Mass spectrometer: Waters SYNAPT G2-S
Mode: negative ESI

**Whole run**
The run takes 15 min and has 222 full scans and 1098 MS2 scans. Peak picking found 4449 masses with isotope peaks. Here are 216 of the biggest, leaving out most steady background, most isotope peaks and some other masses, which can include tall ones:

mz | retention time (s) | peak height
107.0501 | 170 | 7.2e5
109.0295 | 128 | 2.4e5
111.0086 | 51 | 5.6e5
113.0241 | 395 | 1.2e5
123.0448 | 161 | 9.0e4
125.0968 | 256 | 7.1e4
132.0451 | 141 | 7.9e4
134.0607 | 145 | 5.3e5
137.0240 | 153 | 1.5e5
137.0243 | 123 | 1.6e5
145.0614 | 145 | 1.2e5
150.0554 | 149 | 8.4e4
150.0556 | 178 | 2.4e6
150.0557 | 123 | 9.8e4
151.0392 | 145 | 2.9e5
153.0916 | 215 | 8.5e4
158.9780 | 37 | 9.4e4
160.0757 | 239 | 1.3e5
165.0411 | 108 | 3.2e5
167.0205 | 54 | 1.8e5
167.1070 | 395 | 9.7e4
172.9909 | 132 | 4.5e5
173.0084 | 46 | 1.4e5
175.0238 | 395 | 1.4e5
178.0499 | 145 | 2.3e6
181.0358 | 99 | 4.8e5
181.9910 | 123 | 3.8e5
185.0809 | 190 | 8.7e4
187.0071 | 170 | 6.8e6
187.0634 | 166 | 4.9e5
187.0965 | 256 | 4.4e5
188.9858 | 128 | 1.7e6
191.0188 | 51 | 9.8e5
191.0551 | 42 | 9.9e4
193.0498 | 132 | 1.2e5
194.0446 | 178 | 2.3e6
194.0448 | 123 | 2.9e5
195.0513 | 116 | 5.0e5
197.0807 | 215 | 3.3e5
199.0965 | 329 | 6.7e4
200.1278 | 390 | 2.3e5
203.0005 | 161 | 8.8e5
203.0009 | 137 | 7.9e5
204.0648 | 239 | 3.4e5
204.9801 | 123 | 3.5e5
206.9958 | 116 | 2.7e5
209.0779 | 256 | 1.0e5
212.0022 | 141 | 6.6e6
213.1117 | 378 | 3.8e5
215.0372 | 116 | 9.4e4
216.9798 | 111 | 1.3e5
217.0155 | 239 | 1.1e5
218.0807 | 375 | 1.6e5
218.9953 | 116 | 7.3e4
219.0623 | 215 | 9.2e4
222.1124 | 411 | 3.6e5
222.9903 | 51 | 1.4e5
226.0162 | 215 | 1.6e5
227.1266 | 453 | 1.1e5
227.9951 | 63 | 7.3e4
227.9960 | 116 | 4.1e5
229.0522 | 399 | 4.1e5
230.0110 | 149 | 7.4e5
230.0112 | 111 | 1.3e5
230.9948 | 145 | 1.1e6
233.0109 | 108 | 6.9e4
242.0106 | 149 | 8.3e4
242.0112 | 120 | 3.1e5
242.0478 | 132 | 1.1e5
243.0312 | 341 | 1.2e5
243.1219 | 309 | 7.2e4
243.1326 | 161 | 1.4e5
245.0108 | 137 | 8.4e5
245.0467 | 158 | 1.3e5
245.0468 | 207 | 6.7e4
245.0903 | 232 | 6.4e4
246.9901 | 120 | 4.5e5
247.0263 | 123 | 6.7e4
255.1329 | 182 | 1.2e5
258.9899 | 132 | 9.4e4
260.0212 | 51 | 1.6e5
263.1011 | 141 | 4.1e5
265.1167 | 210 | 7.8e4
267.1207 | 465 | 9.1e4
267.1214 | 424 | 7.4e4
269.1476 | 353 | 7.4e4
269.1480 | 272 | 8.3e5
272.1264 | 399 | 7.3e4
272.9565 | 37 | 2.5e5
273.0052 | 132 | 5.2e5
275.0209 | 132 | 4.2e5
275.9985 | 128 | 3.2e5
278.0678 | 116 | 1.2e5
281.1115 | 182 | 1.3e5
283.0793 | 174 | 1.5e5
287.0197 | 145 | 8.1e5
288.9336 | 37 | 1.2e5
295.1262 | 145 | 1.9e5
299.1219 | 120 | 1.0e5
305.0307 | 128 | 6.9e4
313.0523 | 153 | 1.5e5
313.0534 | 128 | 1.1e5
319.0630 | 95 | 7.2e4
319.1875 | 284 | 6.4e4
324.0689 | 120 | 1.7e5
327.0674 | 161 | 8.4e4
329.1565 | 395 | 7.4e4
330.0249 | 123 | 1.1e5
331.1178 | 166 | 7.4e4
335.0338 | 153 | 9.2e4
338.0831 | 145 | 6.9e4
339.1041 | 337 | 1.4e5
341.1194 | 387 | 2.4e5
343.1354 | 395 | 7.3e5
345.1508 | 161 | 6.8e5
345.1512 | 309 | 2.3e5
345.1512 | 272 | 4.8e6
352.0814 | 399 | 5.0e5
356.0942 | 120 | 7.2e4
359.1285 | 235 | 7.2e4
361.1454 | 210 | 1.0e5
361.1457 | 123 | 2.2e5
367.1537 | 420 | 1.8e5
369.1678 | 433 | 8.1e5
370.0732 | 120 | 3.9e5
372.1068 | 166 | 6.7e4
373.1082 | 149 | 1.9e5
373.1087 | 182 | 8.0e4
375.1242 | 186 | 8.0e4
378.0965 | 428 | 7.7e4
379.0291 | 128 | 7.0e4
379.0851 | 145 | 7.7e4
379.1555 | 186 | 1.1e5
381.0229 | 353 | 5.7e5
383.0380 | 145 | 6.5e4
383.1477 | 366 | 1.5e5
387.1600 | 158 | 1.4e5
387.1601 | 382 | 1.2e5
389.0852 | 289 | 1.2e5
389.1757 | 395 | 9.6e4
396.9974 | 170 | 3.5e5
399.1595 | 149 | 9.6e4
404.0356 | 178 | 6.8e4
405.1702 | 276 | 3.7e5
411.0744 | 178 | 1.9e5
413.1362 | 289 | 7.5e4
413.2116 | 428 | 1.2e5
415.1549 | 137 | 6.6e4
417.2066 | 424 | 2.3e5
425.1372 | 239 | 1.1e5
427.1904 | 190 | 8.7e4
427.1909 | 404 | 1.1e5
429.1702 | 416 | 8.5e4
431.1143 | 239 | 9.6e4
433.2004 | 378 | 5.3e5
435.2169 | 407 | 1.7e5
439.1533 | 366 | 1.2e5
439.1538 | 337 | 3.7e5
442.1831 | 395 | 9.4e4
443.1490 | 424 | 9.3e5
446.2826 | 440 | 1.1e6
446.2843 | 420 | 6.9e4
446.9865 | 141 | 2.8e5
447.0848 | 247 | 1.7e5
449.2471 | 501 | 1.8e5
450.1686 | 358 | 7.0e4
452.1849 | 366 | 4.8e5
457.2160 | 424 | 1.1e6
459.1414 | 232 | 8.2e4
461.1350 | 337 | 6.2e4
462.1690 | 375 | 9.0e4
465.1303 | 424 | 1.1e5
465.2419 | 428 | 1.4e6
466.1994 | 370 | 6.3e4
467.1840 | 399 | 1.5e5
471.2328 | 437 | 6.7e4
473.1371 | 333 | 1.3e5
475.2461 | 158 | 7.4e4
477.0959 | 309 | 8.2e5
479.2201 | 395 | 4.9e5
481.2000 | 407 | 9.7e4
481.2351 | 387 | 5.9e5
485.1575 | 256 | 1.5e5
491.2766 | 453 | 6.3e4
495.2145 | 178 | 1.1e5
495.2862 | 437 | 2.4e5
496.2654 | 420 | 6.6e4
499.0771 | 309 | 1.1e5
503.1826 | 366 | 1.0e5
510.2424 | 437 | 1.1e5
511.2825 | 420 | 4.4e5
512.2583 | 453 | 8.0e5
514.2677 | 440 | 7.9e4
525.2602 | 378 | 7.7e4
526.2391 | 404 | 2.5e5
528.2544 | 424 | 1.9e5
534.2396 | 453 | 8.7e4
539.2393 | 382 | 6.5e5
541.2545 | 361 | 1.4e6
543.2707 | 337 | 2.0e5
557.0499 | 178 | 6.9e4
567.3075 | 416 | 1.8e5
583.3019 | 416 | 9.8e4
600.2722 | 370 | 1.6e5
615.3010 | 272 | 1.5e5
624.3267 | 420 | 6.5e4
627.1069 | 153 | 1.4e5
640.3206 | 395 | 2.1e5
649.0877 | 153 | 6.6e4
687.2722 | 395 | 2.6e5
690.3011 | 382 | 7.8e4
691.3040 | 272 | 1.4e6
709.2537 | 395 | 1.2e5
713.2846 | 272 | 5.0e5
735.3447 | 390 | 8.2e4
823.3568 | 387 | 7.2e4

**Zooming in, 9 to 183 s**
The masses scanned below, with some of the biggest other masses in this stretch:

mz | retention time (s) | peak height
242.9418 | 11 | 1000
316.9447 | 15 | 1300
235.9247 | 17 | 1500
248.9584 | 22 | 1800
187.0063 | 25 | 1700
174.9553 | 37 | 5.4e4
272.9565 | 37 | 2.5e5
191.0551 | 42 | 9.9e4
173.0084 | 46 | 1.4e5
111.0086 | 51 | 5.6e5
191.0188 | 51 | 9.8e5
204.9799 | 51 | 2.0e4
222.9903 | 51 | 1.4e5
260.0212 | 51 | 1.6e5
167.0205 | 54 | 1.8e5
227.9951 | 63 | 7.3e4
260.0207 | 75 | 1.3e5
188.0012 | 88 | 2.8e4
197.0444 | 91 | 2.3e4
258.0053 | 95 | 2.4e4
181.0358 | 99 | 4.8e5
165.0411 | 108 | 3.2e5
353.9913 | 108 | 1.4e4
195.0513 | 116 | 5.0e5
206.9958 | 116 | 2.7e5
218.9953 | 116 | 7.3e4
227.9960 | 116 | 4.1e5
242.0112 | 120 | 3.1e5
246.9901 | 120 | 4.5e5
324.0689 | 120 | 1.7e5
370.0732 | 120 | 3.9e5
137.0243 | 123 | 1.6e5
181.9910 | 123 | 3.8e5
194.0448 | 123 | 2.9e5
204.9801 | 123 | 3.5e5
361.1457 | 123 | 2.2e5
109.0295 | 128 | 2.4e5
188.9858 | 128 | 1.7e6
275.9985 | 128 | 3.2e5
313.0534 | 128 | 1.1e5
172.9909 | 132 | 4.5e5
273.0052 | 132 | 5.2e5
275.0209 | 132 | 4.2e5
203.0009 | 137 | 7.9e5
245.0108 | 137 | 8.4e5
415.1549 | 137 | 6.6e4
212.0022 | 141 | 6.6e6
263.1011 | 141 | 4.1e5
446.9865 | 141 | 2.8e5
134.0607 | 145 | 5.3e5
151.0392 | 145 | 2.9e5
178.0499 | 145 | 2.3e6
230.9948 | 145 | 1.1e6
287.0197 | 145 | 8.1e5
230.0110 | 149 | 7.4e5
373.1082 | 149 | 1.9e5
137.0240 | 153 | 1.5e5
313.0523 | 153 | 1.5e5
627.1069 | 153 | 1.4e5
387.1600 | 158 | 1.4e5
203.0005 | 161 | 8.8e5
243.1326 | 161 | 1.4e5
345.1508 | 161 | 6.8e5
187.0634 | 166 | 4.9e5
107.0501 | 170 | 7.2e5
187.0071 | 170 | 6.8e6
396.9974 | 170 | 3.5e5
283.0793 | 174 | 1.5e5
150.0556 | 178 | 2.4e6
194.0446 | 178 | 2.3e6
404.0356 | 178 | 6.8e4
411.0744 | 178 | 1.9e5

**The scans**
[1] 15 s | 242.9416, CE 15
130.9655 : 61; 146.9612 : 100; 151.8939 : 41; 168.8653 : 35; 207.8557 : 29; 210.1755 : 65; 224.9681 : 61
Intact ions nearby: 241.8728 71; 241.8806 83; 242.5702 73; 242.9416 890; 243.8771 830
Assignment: Likely inorganic or metal-containing ion. A better scan would help confirm this. (p = 0.78)

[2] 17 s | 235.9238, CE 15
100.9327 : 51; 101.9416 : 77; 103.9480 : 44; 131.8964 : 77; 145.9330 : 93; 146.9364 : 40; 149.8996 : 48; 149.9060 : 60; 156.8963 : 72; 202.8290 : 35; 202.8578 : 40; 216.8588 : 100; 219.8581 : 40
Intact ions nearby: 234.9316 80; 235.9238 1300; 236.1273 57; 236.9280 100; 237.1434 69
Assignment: Likely inorganic or metal-containing ion. A better scan would help confirm this. (p = 0.78)

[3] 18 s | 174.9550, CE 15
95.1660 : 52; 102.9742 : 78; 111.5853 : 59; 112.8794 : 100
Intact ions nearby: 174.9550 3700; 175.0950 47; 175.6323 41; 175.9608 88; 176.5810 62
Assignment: Likely inorganic or metal-containing ion. A better scan would help confirm this. (p = 0.78)

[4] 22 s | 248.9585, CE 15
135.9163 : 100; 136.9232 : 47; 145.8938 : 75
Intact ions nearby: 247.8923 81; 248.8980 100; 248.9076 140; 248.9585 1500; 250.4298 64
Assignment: Likely inorganic or metal-containing ion. A better scan would help confirm this. (p = 0.78)

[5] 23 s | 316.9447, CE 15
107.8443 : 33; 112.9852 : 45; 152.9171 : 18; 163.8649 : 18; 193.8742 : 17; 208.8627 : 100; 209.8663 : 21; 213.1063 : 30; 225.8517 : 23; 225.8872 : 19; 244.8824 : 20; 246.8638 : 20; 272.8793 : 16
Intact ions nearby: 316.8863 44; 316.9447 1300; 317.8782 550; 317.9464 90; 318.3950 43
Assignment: Likely inorganic or metal-containing ion. A better scan would help confirm this. (p = 0.75)

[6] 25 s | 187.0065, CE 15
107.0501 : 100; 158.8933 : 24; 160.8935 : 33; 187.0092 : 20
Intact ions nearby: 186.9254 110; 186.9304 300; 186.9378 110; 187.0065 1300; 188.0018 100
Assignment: C7H7O4S-; most likely C7H8O4S as [M-H]-. No structure assigned. (p = 0.92).
Possible structures for C7H8O4S [M-H]- (probability): 0.36 p-Cresol sulfate, Cc1ccc(OS(=O)(=O)O)cc1; 0.06 o-cresol sulfate, Cc1ccccc1OS(=O)(=O)O; 0.58 none of these
Peaks: 107.0501 C7H7O- (loss of SO3); 187.0092 C7H7O4S- precursor

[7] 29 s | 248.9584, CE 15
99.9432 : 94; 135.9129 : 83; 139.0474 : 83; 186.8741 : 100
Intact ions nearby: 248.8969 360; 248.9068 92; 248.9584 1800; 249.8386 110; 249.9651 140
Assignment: Likely inorganic or metal-containing ion. A better scan would help confirm this. (p = 0.78)

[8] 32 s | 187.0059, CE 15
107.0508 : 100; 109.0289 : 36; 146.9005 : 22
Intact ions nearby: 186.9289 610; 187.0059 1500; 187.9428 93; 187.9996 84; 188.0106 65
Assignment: C7H7O4S-; most likely C7H8O4S as [M-H]-. No structure assigned. A better scan would help confirm this. (p = 0.87).
Possible structures for C7H8O4S [M-H]- (probability): 0.30 p-Cresol sulfate, Cc1ccc(OS(=O)(=O)O)cc1; 0.06 o-cresol sulfate, Cc1ccccc1OS(=O)(=O)O; 0.64 none of these
Peaks: 107.0508 C7H7O- (loss of SO3); 109.0289 C6H5O2- (loss of CH2O2S)

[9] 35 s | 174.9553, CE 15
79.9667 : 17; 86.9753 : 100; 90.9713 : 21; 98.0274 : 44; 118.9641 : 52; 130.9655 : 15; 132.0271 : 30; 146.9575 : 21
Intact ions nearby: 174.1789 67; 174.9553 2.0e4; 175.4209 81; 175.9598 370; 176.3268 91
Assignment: Likely inorganic or metal-containing ion. A better scan would help confirm this. (p = 0.78)

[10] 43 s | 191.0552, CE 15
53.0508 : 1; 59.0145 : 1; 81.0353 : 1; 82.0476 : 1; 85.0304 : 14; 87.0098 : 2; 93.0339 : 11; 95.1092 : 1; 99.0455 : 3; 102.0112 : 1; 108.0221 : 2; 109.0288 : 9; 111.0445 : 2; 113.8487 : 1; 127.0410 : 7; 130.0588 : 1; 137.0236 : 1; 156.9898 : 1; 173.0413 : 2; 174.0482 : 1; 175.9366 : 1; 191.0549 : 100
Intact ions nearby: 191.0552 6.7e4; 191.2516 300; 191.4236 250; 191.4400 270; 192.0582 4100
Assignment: Formula C7H12O6, ion [M-H]-. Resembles Quinic acid (O=C(O)C1(O)CC(O)C(O)C(O)C1) but not peak for peak; possibly an isomer.
Peaks: 59.0145 C2H3O2- (loss of C5H8O4); 81.0353 C5H5O- (loss of C2H6O5); 85.0304 C4H5O2- (loss of C3H6O4); 87.0098 C3H3O3- (loss of C4H8O3); 93.0339 C6H5O-; 99.0455 C5H7O2- (loss of C2H4O4); 109.0288 C6H5O2-; 111.0445 C6H7O2- (loss of CH4O4); 127.0410 C6H7O3- (loss of CH2O2 + H2O); 191.0549 C7H11O6- precursor

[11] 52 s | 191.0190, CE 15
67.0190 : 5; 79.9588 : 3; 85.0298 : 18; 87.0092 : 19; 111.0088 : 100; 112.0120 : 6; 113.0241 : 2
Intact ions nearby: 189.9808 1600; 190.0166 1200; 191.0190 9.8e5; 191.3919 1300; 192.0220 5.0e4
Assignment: Level 2: Citric acid | C6H8O7 | [M-H]- | O=C(O)CC(O)(CC(=O)O)C(=O)O.
Peaks: 67.0190 C4H3O- (loss of C2H4O6); 85.0298 C4H5O2- (loss of C2H2O5); 87.0092 C3H3O3- (loss of C3H4O4); 111.0088 C5H3O3- (loss of CH4O4)

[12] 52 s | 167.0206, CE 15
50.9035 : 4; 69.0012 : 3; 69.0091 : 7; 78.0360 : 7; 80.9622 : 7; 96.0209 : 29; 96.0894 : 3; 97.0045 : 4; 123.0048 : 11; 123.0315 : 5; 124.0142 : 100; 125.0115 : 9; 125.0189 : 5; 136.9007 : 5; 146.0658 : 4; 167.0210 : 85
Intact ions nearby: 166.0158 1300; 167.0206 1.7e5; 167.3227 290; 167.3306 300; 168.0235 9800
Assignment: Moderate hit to Uric acid, Oc1nc(O)c2nc(O)[nH]c2n1; C5H4N4O3 as [M-H]-. The formula is firmer than the structure.
Peaks: 69.0091 C2HN2O- (loss of C3H2N2O2); 96.0209 C3H2N3O- (loss of C2HNO2); 97.0045 C3HN2O2- (loss of C2H2N2O); 123.0315 C4H3N4O- (loss of CO2); 124.0142 C4H2N3O2- (loss of HNCO); 167.0210 C5H3N4O3- precursor

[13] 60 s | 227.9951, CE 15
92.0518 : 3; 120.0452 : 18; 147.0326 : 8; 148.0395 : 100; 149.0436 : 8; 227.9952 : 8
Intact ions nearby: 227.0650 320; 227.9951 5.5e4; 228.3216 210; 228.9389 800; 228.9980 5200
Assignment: C8H6NO5S-; most likely C8H7NO5S as [M-H]-. No structure assigned. (p = 0.99).
Possible structures for C8H7NO5S [M-H]- (probability): 0.22 (2-oxo-1,3-dihydroindol-5-yl) hydrogen sulfate, O=C1Cc2cc(OS(=O)(=O)O)ccc2N1; 0.07 (5-hydroxy-1H-indol-6-yl) hydrogen sulfate, O=S(=O)(O)Oc1cc2[nH]ccc2cc1O; 0.04 O=C1Cc2ccc(OS(=O)(=O)O)cc2N1 (in silico); 0.67 none of these
Peaks: 120.0452 C7H6NO- (loss of CO4S); 148.0395 C8H6NO2- (loss of SO3); 227.9952 C8H6NO5S- precursor

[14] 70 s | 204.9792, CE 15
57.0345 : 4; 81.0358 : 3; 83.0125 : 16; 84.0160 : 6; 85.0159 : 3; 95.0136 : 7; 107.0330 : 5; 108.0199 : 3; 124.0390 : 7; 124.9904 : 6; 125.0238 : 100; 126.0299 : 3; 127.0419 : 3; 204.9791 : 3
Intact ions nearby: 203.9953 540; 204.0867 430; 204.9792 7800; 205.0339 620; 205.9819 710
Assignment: C6H5O6S-; most likely C6H6O6S as [M-H]-. No structure assigned. (p = 0.91).
Peaks: 83.0125 C4H3O2- (loss of C2H2O4S); 95.0136 C5H3O2- (loss of CH2O4S); 125.0238 C6H5O3- (loss of SO3); 204.9791 C6H5O6S- precursor

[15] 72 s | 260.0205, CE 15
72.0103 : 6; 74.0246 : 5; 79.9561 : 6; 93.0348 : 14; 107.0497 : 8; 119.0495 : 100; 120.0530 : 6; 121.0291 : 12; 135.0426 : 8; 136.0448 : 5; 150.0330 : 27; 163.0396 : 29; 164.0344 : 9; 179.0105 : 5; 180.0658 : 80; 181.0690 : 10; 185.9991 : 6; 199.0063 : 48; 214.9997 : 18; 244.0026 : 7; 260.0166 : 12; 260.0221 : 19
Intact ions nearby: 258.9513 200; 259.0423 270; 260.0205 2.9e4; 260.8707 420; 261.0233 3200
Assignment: Composition C9H10NO6S-; not identified further. (p = 1.00).
Peaks: 72.0103 C2H2NO2- (loss of C7H8O4S); 74.0246 C2H4NO2- (loss of C7H6O4S); 93.0348 C6H5O- (loss of C3H5NO5S); 107.0497 C7H7O- (loss of C2H3NO5S); 119.0495 C8H7O- (loss of CH3NO5S); 121.0291 C7H5O2- (loss of C2H5NO4S); 163.0396 C9H7O3- (loss of H3NO3S); 164.0344 C8H6NO3- (loss of CH4O3S); 180.0658 C9H10NO3- (loss of SO3); 199.0063 C8H7O4S- (loss of CH3NO2); 260.0221 C9H10NO6S- precursor

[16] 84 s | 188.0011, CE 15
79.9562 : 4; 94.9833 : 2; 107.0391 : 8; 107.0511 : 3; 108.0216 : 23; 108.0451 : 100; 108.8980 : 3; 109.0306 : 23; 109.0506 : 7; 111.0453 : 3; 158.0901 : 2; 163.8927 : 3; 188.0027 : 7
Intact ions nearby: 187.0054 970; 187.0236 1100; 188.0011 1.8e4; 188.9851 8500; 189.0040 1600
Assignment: C6H6NO4S-; most likely C6H7NO4S as [M-H]-. No structure assigned. (p = 0.98).
Possible structures for C6H7NO4S [M-H]- (probability): 0.07 2-aminophenol-4-sulfonic acid, Nc1cc(S(=O)(=O)O)ccc1O; 0.03 Cc1ccc(OS(=O)(=O)O)cn1 (in silico); 0.90 none of these
Peaks: 108.0451 C6H6NO- (loss of SO3); 109.0306 C6H5O2- (loss of HNO2S); 188.0027 C6H6NO4S- precursor

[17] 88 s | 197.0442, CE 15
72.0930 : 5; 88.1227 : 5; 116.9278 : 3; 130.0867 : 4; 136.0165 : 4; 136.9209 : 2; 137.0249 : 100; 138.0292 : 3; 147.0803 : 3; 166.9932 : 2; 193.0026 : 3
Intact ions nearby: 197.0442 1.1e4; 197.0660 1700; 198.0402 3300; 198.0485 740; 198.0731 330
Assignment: Composition C9H9O5-; not identified further. A better scan would help confirm this. (p = 0.97).
Peaks: 137.0249 C7H5O3- (loss of C2H4O2)

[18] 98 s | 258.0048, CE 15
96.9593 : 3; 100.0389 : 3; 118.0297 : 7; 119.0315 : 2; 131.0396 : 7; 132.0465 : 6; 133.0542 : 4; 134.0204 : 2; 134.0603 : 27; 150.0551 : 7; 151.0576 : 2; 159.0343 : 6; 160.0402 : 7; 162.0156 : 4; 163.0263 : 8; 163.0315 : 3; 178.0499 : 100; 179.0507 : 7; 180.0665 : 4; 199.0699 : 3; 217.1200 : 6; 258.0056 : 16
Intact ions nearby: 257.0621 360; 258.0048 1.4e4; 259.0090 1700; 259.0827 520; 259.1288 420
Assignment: C9H8NO6S-; most likely C9H9NO6S as [M-H]-. No structure assigned. (p = 0.94).
Peaks: 118.0297 C7H4NO- (loss of C2H4O5S); 132.0465 C8H6NO- (loss of CH2O5S); 134.0603 C8H8NO- (loss of CO5S); 150.0551 C8H8NO2- (loss of CO4S); 160.0402 C9H6NO2- (loss of H2O4S); 178.0499 C9H8NO3- (loss of SO3); 258.0056 C9H8NO6S- precursor

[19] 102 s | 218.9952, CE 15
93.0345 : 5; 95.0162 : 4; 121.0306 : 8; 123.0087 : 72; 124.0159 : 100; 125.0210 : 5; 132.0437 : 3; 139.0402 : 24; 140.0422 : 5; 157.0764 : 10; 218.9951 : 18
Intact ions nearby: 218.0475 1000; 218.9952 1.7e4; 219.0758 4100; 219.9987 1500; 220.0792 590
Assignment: C7H7O6S-; most likely C7H8O6S as [M-H]-. No structure assigned. (p = 0.97). Likely class: Organic sulfuric acids and derivatives.
Possible structures for C7H8O6S [M-H]- (probability): 0.09 Methylpyrogallol sulfate 1, COc1cccc(O)c1OS(=O)(=O)O; 0.07 Methylpyrogallol sulfate 2, COc1cccc(OS(=O)(=O)O)c1O; 0.04 2-methylpyrogallol sulfate, COc1c(O)cccc1OS(=O)(=O)O; 0.80 none of these
Peaks: 93.0345 C6H5O- (loss of CH2O5S); 121.0306 C7H5O2- (loss of H2O4S); 139.0402 C7H7O3- (loss of SO3); 218.9951 C7H7O6S- precursor

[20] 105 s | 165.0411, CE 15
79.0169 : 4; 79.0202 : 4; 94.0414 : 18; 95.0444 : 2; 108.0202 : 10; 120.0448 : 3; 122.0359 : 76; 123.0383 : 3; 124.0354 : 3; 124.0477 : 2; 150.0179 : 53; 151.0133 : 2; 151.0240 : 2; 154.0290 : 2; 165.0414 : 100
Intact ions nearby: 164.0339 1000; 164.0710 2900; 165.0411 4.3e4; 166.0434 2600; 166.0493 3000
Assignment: C6H5N4O2-; most likely C6H6N4O2 as [M-H]-. No structure assigned. (p = 0.97).
Possible structures for C6H6N4O2 [M-H]- (probability): 0.40 3-Methylxanthine, Cn1c(=O)[nH]c(=O)c2[nH]cnc21; 0.06 7-methylxanthine, Cn1cnc2nc(O)nc(O)c21; 0.06 4-methyl-1H-pyrazolo[4,5-d]pyrimidine-5,7-dione, Cn1c(=O)[nH]c(=O)c2[nH]ncc21; 0.05 3-methyl-7,9-dihydropurine-6,8-dione, Cn1cnc(=O)c2[nH]c(=O)[nH]c21; 0.43 none of these
Peaks: 94.0414 C4H4N3- (loss of C2HNO2); 108.0202 C4H2N3O- (loss of C2H3NO); 122.0359 C5H4N3O- (loss of HNCO); 165.0414 C6H5N4O2- precursor

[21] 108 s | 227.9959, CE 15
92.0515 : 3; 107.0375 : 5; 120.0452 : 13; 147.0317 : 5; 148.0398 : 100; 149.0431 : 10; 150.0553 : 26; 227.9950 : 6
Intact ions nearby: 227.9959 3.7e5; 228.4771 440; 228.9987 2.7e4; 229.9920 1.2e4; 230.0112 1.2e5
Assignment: C8H6NO5S-; most likely C8H7NO5S as [M-H]-. No structure assigned. (p = 0.98).
Possible structures for C8H7NO5S [M-H]- (probability): 0.22 (2-oxo-1,3-dihydroindol-5-yl) hydrogen sulfate, O=C1Cc2cc(OS(=O)(=O)O)ccc2N1; 0.07 (5-hydroxy-1H-indol-6-yl) hydrogen sulfate, O=S(=O)(O)Oc1cc2[nH]ccc2cc1O; 0.04 O=C1Cc2ccc(OS(=O)(=O)O)cc2N1 (in silico); 0.67 none of these
Peaks: 120.0452 C7H6NO- (loss of CO4S); 148.0398 C8H6NO2- (loss of SO3); 227.9950 C8H6NO5S- precursor

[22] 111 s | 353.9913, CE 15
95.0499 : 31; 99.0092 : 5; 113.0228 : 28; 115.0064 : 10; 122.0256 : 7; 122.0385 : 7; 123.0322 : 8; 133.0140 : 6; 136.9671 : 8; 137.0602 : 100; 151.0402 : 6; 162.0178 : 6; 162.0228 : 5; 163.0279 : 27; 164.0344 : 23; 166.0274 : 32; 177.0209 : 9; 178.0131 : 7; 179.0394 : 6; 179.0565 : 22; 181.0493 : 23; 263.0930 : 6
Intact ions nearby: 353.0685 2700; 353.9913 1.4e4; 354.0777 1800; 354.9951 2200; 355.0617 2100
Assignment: No confident match or formula.

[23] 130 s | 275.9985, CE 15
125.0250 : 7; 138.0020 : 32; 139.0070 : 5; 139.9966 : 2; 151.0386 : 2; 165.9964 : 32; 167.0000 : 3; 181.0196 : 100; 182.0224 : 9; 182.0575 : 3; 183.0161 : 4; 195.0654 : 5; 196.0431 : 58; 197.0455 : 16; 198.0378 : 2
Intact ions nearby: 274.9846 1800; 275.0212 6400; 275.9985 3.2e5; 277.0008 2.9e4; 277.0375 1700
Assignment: [M-H]- of C9H11NO5S2; best candidate, uncertain: 3-(methylthio)acetaminophen sulfate, CSc1cc(NC(C)=O)ccc1OS(=O)(=O)O. (p = 0.54).
Possible structures for C9H11NO5S2 [M-H]- (probability): 0.54 3-(methylthio)acetaminophen sulfate, CSc1cc(NC(C)=O)ccc1OS(=O)(=O)O; 0.46 none of these
Peaks: 125.0250 C6H5O3- (loss of C3H5NO2S2); 138.0020 C6H4NOS- (loss of C3H6O4S); 165.9964 C7H4NO2S- (loss of C2H6O3S); 196.0431 C9H10NO2S- (loss of SO3)

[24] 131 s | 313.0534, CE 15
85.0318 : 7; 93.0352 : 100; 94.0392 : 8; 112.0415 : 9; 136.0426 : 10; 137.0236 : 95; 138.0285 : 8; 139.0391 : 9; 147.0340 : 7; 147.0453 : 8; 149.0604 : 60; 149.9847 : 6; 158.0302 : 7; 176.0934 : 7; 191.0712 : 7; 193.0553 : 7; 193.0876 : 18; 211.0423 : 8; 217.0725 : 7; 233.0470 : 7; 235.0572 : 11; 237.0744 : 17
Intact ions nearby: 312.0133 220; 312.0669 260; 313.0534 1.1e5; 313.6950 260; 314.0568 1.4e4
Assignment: Neutral losses: C6H8O6 to 137.0236.

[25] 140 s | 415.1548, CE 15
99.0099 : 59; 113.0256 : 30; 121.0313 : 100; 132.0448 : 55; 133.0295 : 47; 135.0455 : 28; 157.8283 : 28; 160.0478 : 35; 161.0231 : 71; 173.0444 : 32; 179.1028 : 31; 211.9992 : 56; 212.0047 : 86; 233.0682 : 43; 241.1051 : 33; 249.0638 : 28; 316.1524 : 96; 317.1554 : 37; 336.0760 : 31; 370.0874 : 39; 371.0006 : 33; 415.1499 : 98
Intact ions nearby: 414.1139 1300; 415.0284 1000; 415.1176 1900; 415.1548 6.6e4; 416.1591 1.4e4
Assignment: No annotation.

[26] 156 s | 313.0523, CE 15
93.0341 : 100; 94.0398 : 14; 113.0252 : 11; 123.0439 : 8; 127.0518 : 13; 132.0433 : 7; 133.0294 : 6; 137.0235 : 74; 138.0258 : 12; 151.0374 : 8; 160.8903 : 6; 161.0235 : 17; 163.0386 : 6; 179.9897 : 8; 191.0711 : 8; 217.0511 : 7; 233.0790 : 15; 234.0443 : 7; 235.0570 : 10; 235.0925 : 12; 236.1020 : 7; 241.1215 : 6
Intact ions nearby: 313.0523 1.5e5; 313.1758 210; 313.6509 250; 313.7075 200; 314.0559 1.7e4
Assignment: Ranked ion formulas (unconfirmed): C9H17N2O6S2- 0.09.

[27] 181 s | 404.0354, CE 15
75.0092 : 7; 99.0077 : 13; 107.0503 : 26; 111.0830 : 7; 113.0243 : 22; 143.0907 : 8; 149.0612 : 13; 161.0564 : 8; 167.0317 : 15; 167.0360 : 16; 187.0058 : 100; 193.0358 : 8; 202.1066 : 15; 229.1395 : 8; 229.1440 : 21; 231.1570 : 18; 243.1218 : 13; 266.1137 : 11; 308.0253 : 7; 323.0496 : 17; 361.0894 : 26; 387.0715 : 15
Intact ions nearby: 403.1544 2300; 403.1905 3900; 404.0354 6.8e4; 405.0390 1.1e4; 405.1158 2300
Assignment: No annotation.

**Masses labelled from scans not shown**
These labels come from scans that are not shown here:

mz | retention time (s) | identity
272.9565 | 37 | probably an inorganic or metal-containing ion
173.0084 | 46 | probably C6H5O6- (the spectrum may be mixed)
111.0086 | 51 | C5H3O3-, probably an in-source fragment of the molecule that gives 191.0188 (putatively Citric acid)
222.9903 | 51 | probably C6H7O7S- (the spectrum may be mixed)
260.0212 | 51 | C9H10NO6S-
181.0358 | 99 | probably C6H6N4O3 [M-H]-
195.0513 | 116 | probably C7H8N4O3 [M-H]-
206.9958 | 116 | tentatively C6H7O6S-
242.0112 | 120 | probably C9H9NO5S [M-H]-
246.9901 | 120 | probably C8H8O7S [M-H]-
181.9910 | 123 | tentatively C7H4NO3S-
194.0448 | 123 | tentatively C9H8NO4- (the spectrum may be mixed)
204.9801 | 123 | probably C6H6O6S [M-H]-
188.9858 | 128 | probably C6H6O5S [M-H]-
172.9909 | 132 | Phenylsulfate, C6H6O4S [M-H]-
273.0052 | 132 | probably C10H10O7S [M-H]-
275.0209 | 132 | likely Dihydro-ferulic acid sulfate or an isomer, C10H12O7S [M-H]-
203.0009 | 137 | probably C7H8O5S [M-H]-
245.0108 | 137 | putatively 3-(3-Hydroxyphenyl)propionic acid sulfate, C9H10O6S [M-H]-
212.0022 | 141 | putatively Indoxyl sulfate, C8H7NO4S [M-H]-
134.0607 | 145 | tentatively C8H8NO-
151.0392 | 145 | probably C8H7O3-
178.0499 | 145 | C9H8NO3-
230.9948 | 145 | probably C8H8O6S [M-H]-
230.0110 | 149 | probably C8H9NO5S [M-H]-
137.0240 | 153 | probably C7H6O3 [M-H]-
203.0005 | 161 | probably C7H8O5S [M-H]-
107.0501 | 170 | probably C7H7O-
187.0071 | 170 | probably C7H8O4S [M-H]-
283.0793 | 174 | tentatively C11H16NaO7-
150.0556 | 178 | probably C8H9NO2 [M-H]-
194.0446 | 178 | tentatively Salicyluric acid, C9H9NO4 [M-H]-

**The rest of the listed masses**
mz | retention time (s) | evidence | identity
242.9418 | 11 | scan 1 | probably an inorganic or metal-containing ion
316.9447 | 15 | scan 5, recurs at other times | probably an inorganic or metal-containing ion (perhaps background, or a peak's tail)
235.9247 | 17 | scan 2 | probably an inorganic or metal-containing ion
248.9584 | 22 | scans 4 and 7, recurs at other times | probably an inorganic or metal-containing ion (perhaps background, or a peak's tail)
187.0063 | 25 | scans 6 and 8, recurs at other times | probably C7H8O4S [M-H]- (perhaps background, or a peak's tail)
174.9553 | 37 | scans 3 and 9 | probably an inorganic or metal-containing ion
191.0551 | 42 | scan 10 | tentatively Quinic acid or an isomer, C7H12O6 [M-H]-
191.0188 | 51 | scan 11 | putatively Citric acid, C6H8O7 [M-H]-
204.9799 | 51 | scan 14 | probably C6H6O6S [M-H]-
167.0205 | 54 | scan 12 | tentatively Uric acid or an isomer, C5H4N4O3 [M-H]-
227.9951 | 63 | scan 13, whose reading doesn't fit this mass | unassigned
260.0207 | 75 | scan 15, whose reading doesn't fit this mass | unassigned
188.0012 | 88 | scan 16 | probably C6H7NO4S [M-H]-
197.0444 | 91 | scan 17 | probably C9H9O5-
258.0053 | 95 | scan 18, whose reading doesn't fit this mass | unassigned
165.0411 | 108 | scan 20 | probably C6H6N4O2 [M-H]-
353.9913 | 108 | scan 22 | unassigned
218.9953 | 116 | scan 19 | probably C7H8O6S [M-H]-
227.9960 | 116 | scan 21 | probably C8H7NO5S [M-H]-
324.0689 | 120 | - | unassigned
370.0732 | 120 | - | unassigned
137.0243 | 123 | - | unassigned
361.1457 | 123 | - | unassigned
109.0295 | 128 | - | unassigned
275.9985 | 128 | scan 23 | tentatively 3-(methylthio)acetaminophen sulfate, C9H11NO5S2 [M-H]-
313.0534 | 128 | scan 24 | unassigned
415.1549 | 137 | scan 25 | unassigned
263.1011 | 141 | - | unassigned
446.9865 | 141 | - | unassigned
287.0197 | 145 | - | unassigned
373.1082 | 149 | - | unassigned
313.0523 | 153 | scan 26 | unassigned
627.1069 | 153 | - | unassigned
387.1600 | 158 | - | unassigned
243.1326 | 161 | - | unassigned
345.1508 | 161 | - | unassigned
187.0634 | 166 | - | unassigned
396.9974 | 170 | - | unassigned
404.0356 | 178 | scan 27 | unassigned
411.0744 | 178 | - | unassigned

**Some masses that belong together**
- At 51 s, 2 masses probably come from one molecule, putatively Citric acid (C6H8O7): 191.0188 [M-H]- and 111.0086 fragment.